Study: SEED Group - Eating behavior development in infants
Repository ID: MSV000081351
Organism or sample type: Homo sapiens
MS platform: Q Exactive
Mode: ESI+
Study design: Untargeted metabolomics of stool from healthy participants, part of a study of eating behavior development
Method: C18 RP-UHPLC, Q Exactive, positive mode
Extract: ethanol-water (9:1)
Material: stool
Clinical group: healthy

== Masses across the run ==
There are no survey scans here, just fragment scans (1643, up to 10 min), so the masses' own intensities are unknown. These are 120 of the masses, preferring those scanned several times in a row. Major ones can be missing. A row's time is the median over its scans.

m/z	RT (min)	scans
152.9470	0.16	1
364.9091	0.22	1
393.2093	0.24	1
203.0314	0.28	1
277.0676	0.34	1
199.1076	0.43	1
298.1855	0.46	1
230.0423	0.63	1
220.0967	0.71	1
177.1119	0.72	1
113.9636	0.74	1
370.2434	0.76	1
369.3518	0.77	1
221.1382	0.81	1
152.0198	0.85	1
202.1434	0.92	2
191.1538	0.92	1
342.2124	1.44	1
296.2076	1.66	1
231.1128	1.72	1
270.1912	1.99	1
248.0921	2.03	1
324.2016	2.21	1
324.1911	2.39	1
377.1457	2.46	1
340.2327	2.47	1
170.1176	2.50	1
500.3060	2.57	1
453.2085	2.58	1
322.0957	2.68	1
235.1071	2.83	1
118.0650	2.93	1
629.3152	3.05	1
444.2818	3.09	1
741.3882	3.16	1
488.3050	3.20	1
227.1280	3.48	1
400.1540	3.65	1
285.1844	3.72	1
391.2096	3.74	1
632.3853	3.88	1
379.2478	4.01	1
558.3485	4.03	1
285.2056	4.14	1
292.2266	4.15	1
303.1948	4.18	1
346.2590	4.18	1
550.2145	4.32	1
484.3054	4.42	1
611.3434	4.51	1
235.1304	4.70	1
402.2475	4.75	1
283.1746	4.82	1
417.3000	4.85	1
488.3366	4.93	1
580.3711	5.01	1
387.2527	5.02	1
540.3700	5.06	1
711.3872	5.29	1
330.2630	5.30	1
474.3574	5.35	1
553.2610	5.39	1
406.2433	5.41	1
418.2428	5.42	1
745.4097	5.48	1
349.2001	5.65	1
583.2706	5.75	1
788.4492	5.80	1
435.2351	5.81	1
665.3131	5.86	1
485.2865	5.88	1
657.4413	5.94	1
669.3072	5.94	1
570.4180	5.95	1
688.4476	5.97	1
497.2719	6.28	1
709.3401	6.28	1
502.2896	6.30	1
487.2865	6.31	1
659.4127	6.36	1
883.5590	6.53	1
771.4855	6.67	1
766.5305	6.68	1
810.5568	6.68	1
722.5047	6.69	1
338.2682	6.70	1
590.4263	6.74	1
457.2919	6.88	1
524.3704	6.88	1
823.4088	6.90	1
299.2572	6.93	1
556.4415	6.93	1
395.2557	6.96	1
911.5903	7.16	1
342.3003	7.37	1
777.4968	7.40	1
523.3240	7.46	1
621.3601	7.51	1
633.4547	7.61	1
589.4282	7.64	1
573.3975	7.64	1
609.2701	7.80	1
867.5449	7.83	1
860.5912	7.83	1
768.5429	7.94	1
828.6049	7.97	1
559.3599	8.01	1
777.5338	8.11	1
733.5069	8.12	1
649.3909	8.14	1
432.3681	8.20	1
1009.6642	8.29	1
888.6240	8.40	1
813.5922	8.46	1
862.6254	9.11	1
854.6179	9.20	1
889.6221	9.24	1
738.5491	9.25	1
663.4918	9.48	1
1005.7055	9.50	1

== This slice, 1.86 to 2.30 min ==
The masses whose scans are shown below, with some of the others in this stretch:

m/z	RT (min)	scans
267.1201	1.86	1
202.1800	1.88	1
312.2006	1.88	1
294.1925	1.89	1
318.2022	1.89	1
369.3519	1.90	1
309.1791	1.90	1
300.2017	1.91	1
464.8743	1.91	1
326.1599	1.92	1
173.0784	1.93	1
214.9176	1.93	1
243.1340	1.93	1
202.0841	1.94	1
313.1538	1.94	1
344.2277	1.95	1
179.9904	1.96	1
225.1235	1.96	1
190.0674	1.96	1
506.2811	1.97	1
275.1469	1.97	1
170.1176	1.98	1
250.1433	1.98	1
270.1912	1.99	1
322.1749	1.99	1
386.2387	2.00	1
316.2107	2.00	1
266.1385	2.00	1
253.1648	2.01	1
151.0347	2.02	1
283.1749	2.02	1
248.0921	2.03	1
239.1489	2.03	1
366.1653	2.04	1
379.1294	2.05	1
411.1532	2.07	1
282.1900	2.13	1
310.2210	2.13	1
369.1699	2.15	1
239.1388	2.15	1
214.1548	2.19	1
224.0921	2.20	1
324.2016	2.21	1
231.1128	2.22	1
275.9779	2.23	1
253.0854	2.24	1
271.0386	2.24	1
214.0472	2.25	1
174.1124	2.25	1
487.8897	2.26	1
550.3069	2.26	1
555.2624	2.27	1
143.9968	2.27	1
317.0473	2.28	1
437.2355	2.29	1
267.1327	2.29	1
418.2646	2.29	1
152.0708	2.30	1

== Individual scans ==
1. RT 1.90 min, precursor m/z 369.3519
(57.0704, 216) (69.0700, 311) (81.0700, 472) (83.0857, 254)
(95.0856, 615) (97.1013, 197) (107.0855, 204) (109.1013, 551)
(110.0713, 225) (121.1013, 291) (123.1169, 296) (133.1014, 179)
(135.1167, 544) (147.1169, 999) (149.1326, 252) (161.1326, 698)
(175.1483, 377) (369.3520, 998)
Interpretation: Precursor ion composition C27H45+; no structure assigned.
Peak formulas, by exact mass:
- 369.3520: C27H45+ (precursor)
- 175.1483: C13H19+
- 161.1326: C12H17+
- 149.1326: C11H17+
- 147.1169: C11H15+
- 135.1167: C10H15+
- 123.1169: C9H15+
- 121.1013: C9H13+
- 109.1013: C8H13+
- 107.0855: C8H11+
- 97.1013: C7H13+
- 95.0856: C7H11+
- 83.0857: C6H11+
- 81.0700: C6H9+
- 69.0700: C5H9+
- 57.0704: C4H9+

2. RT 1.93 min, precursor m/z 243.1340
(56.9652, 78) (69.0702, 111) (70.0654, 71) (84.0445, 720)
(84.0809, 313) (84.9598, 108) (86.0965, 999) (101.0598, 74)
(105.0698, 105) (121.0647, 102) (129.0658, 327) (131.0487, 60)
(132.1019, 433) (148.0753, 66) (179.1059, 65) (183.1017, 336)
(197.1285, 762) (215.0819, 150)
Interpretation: Composition C11H19N2O4+; not identified further. Estimated probability 1.00.
Peak formulas, by exact mass:
- 197.1285: C10H17N2O2+ (CH2O2 lost)
- 183.1017: C10H15O3+ (CH4N2O lost)
- 148.0753: C9H10NO+
- 132.1019: C6H14NO2+
- 131.0487: C9H7O+
- 129.0658: C5H9N2O2+
- 121.0647: C8H9O+
- 105.0698: C8H9+
- 101.0598: C5H9O2+
- 86.0965: C5H12N+
- 84.0809: C5H10N+
- 84.0445: C4H6NO+
- 70.0654: C4H8N+
- 69.0702: C5H9+

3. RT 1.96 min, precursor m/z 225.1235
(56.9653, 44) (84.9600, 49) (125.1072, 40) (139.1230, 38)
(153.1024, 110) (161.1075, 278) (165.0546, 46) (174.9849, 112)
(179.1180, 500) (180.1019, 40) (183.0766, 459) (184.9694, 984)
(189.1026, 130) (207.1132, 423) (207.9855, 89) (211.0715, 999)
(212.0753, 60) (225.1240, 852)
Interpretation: Ion C11H17N2O3+, likely [M+H]+ of C11H16N2O3; structure open.

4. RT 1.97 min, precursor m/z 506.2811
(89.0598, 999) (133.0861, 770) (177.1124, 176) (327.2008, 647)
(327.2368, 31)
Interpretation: Ion C20H44NO13+, likely [M+NH4]+ of C20H40O13; structure open. Estimated probability 0.96. Likely class: Organooxygen compounds.
Structure candidates for C20H40O13 [M+NH4]+, most likely first:
- OCCOCCOCCOCCOCCOCCOCCOC1OC(CO)C(O)C(O)C1O (in silico) 0.20
- other 0.80
Peak formulas, by exact mass:
- 327.2008: C14H31O8+
- 177.1124: C8H17O4+
- 89.0598: C4H9O2+

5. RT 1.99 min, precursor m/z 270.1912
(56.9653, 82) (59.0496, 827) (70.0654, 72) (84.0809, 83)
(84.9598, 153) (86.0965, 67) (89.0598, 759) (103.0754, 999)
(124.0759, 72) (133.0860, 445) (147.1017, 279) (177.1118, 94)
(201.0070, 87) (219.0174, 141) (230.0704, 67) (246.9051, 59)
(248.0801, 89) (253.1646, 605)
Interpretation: [M+NH4]+ of C11H24O6, probably 2,5,8,11,14-Pentaoxahexadecan-16-ol, COCCOCCOCCOCCOCCO. Estimated probability 0.89. Likely class: Organooxygen compounds.
Structure candidates for C11H24O6 [M+NH4]+, most likely first:
- 2,5,8,11,14-Pentaoxahexadecan-16-ol, COCCOCCOCCOCCOCCO 0.89
- other 0.11
Peak formulas, by exact mass:
- 253.1646: C11H25O6+ (NH3 lost)
- 177.1118: C8H17O4+
- 147.1017: C7H15O3+ (*CCOCCOCCOC)
- 103.0754: C5H11O2+ (*CCOCCOC)
- 89.0598: C4H9O2+
- 59.0496: C3H7O+

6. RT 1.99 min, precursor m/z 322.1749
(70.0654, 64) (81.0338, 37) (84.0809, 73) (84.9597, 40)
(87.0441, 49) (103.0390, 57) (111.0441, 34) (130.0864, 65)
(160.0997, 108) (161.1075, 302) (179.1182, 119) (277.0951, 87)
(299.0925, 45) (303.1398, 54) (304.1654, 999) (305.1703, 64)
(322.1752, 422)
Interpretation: Best ion formula, uncertain: C16H24N3O4+. The call may need more than this one scan. Estimated probability 0.65.
Peak formulas, by exact mass:
- 322.1752: C16H24N3O4+ (precursor)
- 304.1654: C16H22N3O3+ (H2O lost)
- 179.1182: C10H15N2O+
- 161.1075: C10H13N2+
- 160.0997: C10H12N2+•
- 130.0864: C6H12NO2+
- 103.0390: C4H7O3+
- 87.0441: C4H7O2+
- 84.0809: C5H10N+
- 70.0654: C4H8N+

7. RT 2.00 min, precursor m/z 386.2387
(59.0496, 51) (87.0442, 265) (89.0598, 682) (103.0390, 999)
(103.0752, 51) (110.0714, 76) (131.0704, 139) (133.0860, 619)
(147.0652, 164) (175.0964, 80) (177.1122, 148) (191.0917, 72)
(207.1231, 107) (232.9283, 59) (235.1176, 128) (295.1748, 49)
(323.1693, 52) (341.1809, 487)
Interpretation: Ion C16H36NO9+, likely [M+NH4]+ of C16H32O9; structure open. Estimated probability 0.96.
Structure candidates for C16H32O9 [M+NH4]+, most likely first:
- CCOC(=O)COCCOCCOCCOCCOCCOCCO 0.14
- other 0.86
Peak formulas, by exact mass:
- 341.1809: C14H29O9+ (C2H7N lost)
- 323.1693: C14H27O8+
- 295.1748: C13H27O7+ (C3H9NO2 lost)
- 207.1231: C9H19O5+
- 191.0917: C8H15O5+
- 177.1122: C8H17O4+
- 175.0964: C8H15O4+
- 147.0652: C6H11O4+
- 131.0704: C6H11O3+
- 103.0752: C5H11O2+
- 103.0390: C4H7O3+
- 89.0598: C4H9O2+
- 87.0442: C4H7O2+
- 59.0496: C3H7O+

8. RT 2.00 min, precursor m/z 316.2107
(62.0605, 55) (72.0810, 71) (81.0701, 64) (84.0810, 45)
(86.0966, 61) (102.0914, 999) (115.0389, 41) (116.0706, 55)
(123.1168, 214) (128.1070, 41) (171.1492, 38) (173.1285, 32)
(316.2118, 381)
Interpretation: Ion C16H30NO5+, likely [M+H]+ of C16H29NO5; structure open. Estimated probability 0.88. Likely class: Fatty Acyls.
Structure candidates for C16H29NO5 [M+H]+, most likely first:
- COC(=O)CCC(=O)OCCN1C(C)(C)CC(O)CC1(C)C 0.11
- CC1(C)CC(OC(=O)CCCC(=O)O)CC(C)(C)N1CCO (in silico) 0.03
- COC(=O)CCC(=O)OC1CC(C)(C)N(CCO)C(C)(C)C1 (in silico) 0.03
- other 0.83
Peak formulas, by exact mass:
- 316.2118: C16H30NO5+ (precursor)
- 128.1070: C7H14NO+
- 123.1168: C9H15+
- 116.0706: C5H10NO2+
- 115.0389: C5H7O3+
- 102.0914: C5H12NO+
- 86.0966: C5H12N+
- 84.0810: C5H10N+
- 81.0701: C6H9+
- 72.0810: C4H10N+
- 62.0605: C2H8NO+

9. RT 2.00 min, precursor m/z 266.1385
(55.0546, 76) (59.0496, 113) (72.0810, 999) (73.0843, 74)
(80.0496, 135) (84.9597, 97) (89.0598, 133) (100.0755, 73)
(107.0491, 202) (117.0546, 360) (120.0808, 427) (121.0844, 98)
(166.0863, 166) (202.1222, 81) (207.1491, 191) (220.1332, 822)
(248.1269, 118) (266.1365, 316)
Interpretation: Composition C14H20NO4+; not identified further. Estimated probability 0.99.
Peak formulas, by exact mass:
- 266.1365: C14H20NO4+ (precursor)
- 248.1269: C14H18NO3+ (H2O lost)
- 220.1332: C13H18NO2+ (CH2O2 lost)
- 202.1222: C13H16NO+ (CH2O2 + H2O lost)
- 166.0863: C9H12NO2+
- 120.0808: C8H10N+
- 117.0546: C5H9O3+
- 107.0491: C7H7O+
- 100.0755: C5H10NO+
- 80.0496: C5H6N+
- 72.0810: C4H10N+
- 59.0496: C3H7O+
- 55.0546: C4H7+

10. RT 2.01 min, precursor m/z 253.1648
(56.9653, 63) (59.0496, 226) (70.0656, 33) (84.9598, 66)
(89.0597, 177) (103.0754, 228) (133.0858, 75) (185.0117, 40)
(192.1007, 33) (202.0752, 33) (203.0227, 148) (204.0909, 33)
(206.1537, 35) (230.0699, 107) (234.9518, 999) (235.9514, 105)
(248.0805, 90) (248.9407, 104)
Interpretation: Elutes with scan 5, and the two masses fit one molecule, C11H24O6, as [M+NH4]+ there and [M+H]+ here. The ion is then C11H25O6+.

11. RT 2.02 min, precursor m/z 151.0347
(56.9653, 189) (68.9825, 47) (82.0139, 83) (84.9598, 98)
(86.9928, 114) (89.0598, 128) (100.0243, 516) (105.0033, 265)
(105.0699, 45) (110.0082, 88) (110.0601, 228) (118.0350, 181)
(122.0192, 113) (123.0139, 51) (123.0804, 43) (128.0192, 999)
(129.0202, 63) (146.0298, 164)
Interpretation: Probably not a sample metabolite as such: magnesium adduct ion, MgC5H7N2O2+. This scan alone may not settle the call. Estimated probability 0.77.

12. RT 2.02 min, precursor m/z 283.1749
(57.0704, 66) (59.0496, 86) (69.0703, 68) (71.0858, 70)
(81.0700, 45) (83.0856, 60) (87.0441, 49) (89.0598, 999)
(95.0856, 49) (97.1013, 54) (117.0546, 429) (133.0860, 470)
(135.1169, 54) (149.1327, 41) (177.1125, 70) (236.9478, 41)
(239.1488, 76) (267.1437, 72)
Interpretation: Likely Hexaethylene glycol, OCCOCCOCCOCCOCCOCCO or a close isomer (C12H26O7, [M+H]+). Estimated probability 0.76.
Structure candidates for C12H26O7 [M+H]+, most likely first:
- Hexaethylene glycol, OCCOCCOCCOCCOCCOCCO 0.49
- other 0.51
Peak formulas, by exact mass:
- 267.1437: C11H23O7+ (CH4 lost)
- 239.1488: C10H23O6+ (C2H4O lost)
- 177.1125: C8H17O4+
- 149.1327: C11H17+
- 135.1169: C10H15+
- 117.0546: C5H9O3+
- 97.1013: C7H13+
- 95.0856: C7H11+
- 89.0598: C4H9O2+
- 87.0441: C4H7O2+
- 83.0856: C6H11+
- 81.0700: C6H9+
- 71.0858: C5H11+
- 69.0703: C5H9+
- 59.0496: C3H7O+
- 57.0704: C4H9+

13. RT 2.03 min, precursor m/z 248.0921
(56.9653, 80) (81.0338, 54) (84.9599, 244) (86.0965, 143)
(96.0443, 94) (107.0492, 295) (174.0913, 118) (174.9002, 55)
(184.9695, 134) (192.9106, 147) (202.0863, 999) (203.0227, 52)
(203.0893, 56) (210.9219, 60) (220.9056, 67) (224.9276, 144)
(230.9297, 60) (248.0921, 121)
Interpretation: Losses from the precursor: CH2O2 to 202.0863, C2H2O3 to 174.0913. Ranked ion formulas (unconfirmed): C13H14NO4+, score 0.86. The first would be C13H13NO4 as [M+H]+. Under C13H14NO4+: peaks explained: 202.0863 C12H12NO2+, 174.0913 C11H12NO+, 107.0492 C7H7O+, 96.0443 C5H6NO+, 81.0338 C5H5O+. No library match.

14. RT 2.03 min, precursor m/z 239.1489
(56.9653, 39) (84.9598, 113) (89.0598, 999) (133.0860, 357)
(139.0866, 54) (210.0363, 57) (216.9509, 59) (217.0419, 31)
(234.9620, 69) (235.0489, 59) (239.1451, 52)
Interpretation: [M+H]+ of C10H22O6, probably pentaethylene glycol, OCCOCCOCCOCCOCCO. Estimated probability 0.85. Likely class: Organooxygen compounds.
Structure candidates for C10H22O6 [M+H]+, most likely first:
- pentaethylene glycol, OCCOCCOCCOCCOCCO 0.85
- other 0.15
Peak formulas, by exact mass:
- 89.0598: C4H9O2+ (*CCOCCO)

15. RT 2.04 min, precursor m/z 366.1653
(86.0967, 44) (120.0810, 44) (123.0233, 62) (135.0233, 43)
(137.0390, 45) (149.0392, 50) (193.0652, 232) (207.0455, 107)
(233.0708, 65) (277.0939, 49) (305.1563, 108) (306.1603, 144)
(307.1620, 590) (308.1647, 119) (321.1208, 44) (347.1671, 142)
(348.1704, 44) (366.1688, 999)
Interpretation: Fragments with one fitting formula: 120.0810 C8H10N+, 86.0967 C5H12N+. No confident formula. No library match.

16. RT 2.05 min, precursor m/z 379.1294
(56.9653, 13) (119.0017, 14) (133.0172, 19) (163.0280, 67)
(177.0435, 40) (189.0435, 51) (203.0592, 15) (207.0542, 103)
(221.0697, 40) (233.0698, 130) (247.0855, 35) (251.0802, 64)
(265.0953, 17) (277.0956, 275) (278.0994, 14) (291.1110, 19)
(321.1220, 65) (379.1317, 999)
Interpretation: Reads as metal adduct ion. Estimated probability 0.52.

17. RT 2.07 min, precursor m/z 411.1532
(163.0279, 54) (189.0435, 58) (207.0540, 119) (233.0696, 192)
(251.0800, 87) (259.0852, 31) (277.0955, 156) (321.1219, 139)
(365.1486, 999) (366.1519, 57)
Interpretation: Losses from the precursor: CH2O2 to 365.1486. Ranked ion formulas (unconfirmed): C14H27N4O8S+, score 0.09. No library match.

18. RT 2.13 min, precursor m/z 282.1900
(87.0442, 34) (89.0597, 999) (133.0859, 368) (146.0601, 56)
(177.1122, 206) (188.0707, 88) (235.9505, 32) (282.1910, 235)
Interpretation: [M+NH4]+ of C12H24O6, probably 18-Crown-6, C1COCCOCCOCCOCCOCCO1. Estimated probability 0.79. Likely class: Organooxygen compounds.
Structure candidates for C12H24O6 [M+NH4]+, most likely first:
- 18-Crown-6, C1COCCOCCOCCOCCOCCO1 0.79
- other 0.21
Peak formulas, by exact mass:
- 282.1910: C12H28NO6+ (precursor)
- 177.1122: C8H17O4+
- 89.0597: C4H9O2+

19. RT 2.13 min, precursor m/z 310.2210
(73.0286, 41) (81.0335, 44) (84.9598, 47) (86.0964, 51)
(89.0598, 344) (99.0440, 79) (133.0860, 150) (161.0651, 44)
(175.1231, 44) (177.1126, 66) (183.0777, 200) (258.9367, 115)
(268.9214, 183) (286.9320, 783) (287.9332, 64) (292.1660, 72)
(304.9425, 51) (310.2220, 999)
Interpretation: Best ion formula, uncertain: C14H32NO6+. This scan alone may not settle the call.

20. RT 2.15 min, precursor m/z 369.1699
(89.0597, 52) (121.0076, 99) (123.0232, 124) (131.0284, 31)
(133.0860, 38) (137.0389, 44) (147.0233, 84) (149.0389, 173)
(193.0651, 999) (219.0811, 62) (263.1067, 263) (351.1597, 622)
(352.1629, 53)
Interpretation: Losses from the precursor: H2O to 351.1597. Fragments with one fitting formula: 89.0597 C4H9O2+. No confident formula. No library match.

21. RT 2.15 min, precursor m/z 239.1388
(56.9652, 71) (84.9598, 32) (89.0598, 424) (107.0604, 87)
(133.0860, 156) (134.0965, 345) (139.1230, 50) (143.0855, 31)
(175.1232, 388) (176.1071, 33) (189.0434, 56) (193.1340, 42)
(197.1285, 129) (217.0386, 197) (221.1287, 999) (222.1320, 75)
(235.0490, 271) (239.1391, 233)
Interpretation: Ion C12H19N2O3+, likely [M+H]+ of C12H18N2O3; structure open. Estimated probability 0.88. Likely class: Carboxylic acids and derivatives.
Peak formulas, by exact mass:
- 239.1391: C12H19N2O3+ (precursor)
- 221.1287: C12H17N2O2+ (H2O lost)
- 197.1285: C10H17N2O2+ (C2H2O lost)
- 193.1340: C11H17N2O+ (CH2O2 lost)
- 175.1232: C11H15N2+ (CH2O2 + H2O lost)
- 139.1230: C8H15N2+
- 134.0965: C9H12N+
- 107.0604: C6H7N2+

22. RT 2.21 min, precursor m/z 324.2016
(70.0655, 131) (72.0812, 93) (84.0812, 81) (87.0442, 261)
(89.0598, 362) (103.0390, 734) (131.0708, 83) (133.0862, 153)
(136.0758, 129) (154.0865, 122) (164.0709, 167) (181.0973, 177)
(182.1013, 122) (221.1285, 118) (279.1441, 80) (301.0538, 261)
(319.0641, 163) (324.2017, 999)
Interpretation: Best ion formula, uncertain: C14H30NO7+. Another ion of the same compound would help confirm this. Estimated probability 0.79.
Peak formulas, by exact mass:
- 324.2017: C14H30NO7+ (precursor)
- 279.1441: C12H23O7+ (C2H7N lost)
- 182.1013: C6H16NO5+
- 164.0709: C9H10NO2+
- 154.0865: C8H12NO2+
- 136.0758: C8H10NO+
- 131.0708: C6H11O3+
- 103.0390: C4H7O3+
- 89.0598: C4H9O2+
- 87.0442: C4H7O2+
- 84.0812: C5H10N+
- 72.0812: C4H10N+
- 70.0655: C4H8N+

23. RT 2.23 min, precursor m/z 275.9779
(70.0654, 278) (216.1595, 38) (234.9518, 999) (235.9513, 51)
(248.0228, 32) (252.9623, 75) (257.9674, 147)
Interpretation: Reads as inorganic or metal-containing ion. Estimated probability 0.80.

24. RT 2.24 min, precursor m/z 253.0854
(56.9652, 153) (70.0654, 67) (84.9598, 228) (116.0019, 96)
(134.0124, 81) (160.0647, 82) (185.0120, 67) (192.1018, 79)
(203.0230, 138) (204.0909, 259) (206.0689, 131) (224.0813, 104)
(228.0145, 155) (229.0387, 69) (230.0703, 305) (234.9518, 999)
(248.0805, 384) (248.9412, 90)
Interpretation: Probably not a sample metabolite as such: calcium adduct ion, CaC10H17N2O3+. Estimated probability 0.60.

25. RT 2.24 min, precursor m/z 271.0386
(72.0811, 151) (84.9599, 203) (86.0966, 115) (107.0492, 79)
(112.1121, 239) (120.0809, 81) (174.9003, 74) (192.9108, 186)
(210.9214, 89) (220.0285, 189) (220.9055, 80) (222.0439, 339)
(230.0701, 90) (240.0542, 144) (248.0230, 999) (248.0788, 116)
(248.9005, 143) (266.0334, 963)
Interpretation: Reads as metal adduct ion. Estimated probability 0.66.

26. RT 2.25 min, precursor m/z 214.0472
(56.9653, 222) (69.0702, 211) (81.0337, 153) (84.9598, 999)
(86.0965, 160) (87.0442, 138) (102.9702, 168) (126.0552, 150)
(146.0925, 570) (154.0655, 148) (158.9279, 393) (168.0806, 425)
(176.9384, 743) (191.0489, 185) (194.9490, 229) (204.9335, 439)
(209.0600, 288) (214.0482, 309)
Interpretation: Best ion formula, uncertain: C10H9NNaO3+. Another ion of the same compound would help confirm this. Some main peaks are unassigned, so the spectrum may be mixed.

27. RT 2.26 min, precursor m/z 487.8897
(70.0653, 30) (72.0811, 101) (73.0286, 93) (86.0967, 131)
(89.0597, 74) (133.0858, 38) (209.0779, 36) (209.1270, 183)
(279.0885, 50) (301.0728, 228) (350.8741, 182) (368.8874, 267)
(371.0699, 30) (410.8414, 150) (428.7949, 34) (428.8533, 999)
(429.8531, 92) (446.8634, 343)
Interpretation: Reads as inorganic or metal-containing ion. Estimated probability 0.80.

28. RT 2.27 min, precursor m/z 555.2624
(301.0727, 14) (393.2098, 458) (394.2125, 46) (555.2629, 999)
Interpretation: Ion C22H44NaO14+, likely [M+Na]+ of C22H44O14; structure open. Estimated probability 0.78.
Structure candidates for C22H44O14 [M+Na]+, most likely first:
- OCCOCCOCCOCCOCCOCCOCCOCCOC1OC(CO)C(O)C(O)C1O (in silico) 0.18
- other 0.82
Peak formulas, by exact mass:
- 555.2629: C22H44NaO14+ (precursor)
- 393.2098: C16H34NaO9+

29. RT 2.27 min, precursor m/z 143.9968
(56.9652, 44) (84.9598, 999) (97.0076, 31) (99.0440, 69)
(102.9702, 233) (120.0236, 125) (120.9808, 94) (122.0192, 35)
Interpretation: Reads as inorganic or metal-containing ion. Estimated probability 0.80.

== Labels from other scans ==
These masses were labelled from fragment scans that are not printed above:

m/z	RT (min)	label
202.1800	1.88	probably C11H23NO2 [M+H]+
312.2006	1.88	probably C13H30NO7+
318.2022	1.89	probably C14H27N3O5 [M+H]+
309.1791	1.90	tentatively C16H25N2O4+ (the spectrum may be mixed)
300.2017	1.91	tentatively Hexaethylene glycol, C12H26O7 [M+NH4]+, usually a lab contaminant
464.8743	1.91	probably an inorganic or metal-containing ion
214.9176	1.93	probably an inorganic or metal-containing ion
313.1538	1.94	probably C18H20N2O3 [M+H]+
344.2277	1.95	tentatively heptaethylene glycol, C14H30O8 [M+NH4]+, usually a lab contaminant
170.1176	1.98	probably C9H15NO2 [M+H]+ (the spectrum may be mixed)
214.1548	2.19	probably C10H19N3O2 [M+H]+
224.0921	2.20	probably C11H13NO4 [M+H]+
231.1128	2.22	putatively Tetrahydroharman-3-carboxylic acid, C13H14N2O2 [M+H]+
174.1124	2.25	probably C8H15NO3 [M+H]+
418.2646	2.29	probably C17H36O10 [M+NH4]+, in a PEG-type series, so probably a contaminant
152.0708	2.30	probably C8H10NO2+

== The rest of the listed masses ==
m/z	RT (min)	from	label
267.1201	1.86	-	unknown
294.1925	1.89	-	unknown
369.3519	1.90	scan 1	C27H45+
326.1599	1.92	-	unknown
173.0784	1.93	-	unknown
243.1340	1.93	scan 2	C11H19N2O4+
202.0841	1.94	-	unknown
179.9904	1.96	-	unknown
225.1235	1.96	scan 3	probably C11H16N2O3 [M+H]+
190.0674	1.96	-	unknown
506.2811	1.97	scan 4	probably C20H40O13 [M+NH4]+
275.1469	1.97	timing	probably [M+Na]+ of the molecule that gives 270.1912 (likely 2,5,8,11,14-Pentaoxahexadecan-16-ol), usually a lab contaminant
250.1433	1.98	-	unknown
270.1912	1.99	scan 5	likely 2,5,8,11,14-Pentaoxahexadecan-16-ol, C11H24O6 [M+NH4]+, usually a lab contaminant
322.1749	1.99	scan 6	tentatively C16H24N3O4+
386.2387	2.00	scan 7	probably C16H32O9 [M+NH4]+
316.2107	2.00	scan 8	probably C16H29NO5 [M+H]+
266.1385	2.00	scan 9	C14H20NO4+
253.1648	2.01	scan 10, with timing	probably [M+H]+ of the molecule that gives 270.1912 (likely 2,5,8,11,14-Pentaoxahexadecan-16-ol), usually a lab contaminant
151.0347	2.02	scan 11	probably a magnesium adduct ion
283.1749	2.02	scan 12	likely Hexaethylene glycol or an isomer, C12H26O7 [M+H]+, usually a lab contaminant
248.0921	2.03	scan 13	unknown
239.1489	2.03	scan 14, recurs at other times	likely pentaethylene glycol, C10H22O6 [M+H]+, usually a lab contaminant (perhaps background, or a peak's tail)
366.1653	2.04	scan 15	unknown
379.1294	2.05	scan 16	probably a metal adduct ion
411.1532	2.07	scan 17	unknown
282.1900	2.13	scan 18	likely 18-Crown-6, C12H24O6 [M+NH4]+, usually a lab contaminant
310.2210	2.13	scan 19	tentatively C14H32NO6+
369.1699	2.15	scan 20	unknown
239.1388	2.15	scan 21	probably C12H18N2O3 [M+H]+
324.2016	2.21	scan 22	tentatively C14H30NO7+
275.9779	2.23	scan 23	probably an inorganic or metal-containing ion
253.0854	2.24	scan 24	probably a calcium adduct ion
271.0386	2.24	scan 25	probably a metal adduct ion
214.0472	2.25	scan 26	tentatively C10H9NNaO3+ (the spectrum may be mixed)
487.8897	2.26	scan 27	probably an inorganic or metal-containing ion
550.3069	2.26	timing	probably [M+NH4]+ of the molecule that gives 555.2624 (C22H44O14)
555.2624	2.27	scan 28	probably C22H44O14 [M+Na]+
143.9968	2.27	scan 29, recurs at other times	probably an inorganic or metal-containing ion (perhaps background, or a peak's tail)
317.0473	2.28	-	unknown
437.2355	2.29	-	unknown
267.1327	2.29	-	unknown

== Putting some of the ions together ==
- At 1.99 min, 3 masses probably come from one molecule, likely 2,5,8,11,14-Pentaoxahexadecan-16-ol (C11H24O6), usually a lab contaminant: 270.1912 [M+NH4]+, 253.1648 [M+H]+ and 275.1469 [M+Na]+.
- At 2.27 min, 2 masses probably come from one molecule, C22H44O14: 555.2624 [M+Na]+ and 550.3069 [M+NH4]+.